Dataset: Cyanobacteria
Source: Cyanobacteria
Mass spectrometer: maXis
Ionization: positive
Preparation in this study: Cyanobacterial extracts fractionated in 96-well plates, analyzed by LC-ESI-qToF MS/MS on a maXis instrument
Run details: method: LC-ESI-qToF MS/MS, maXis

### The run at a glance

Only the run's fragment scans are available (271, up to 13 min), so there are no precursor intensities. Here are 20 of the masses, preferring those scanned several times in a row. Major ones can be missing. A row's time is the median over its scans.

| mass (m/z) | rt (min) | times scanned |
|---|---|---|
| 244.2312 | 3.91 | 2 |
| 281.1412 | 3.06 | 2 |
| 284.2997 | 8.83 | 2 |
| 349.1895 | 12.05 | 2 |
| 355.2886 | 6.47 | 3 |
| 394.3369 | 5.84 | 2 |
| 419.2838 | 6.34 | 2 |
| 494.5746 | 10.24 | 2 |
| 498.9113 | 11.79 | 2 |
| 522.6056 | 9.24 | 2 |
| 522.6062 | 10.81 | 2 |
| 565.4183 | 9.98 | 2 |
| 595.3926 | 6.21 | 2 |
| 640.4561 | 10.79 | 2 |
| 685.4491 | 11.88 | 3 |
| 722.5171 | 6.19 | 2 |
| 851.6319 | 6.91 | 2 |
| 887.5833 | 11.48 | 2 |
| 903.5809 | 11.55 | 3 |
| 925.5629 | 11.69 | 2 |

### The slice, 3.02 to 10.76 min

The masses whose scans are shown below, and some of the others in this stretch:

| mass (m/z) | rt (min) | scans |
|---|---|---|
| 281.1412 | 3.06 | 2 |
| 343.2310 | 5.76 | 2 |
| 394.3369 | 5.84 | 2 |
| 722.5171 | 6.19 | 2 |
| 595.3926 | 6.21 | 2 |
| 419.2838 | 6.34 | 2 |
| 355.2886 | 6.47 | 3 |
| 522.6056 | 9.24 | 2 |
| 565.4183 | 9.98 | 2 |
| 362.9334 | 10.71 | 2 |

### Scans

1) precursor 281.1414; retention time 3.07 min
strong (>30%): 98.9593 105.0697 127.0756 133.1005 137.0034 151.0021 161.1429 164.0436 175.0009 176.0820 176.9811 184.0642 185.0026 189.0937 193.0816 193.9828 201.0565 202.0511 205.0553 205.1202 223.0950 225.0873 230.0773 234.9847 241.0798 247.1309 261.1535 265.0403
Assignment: Tentative composition C15H21O5+. This scan alone may not settle the call.

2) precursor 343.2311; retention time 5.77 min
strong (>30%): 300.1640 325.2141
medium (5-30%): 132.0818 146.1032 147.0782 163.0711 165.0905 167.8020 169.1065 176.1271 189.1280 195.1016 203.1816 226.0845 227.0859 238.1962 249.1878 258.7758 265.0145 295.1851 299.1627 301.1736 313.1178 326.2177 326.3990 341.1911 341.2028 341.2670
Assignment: Tentative composition C22H31O3+. This scan alone may not settle the call.

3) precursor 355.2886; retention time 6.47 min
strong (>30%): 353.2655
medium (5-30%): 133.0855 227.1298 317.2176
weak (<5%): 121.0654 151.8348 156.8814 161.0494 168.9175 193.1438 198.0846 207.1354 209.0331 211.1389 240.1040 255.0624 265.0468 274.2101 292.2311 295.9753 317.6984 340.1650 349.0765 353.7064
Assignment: Tentative composition C21H39O4+. This scan alone may not settle the call.

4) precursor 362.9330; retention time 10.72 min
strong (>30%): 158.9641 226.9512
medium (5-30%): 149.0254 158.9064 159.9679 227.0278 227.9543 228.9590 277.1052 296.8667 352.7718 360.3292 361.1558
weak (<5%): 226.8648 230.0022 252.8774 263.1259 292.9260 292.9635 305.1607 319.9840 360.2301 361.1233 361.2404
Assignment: Likely inorganic or metal-containing ion.

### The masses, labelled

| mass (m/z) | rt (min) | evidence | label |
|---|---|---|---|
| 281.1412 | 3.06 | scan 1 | tentatively C15H21O5+ |
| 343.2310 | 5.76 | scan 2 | tentatively C22H31O3+ |
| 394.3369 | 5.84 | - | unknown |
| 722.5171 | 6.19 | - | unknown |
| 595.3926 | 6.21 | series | likely an ethoxylated polymer, one of a series with steps of C2H4O |
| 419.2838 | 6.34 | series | likely an ethoxylated polymer, one of a series with steps of C2H4O |
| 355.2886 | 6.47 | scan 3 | tentatively C21H39O4+ |
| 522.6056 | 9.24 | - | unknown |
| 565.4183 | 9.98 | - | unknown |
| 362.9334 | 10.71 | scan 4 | probably an inorganic or metal-containing ion |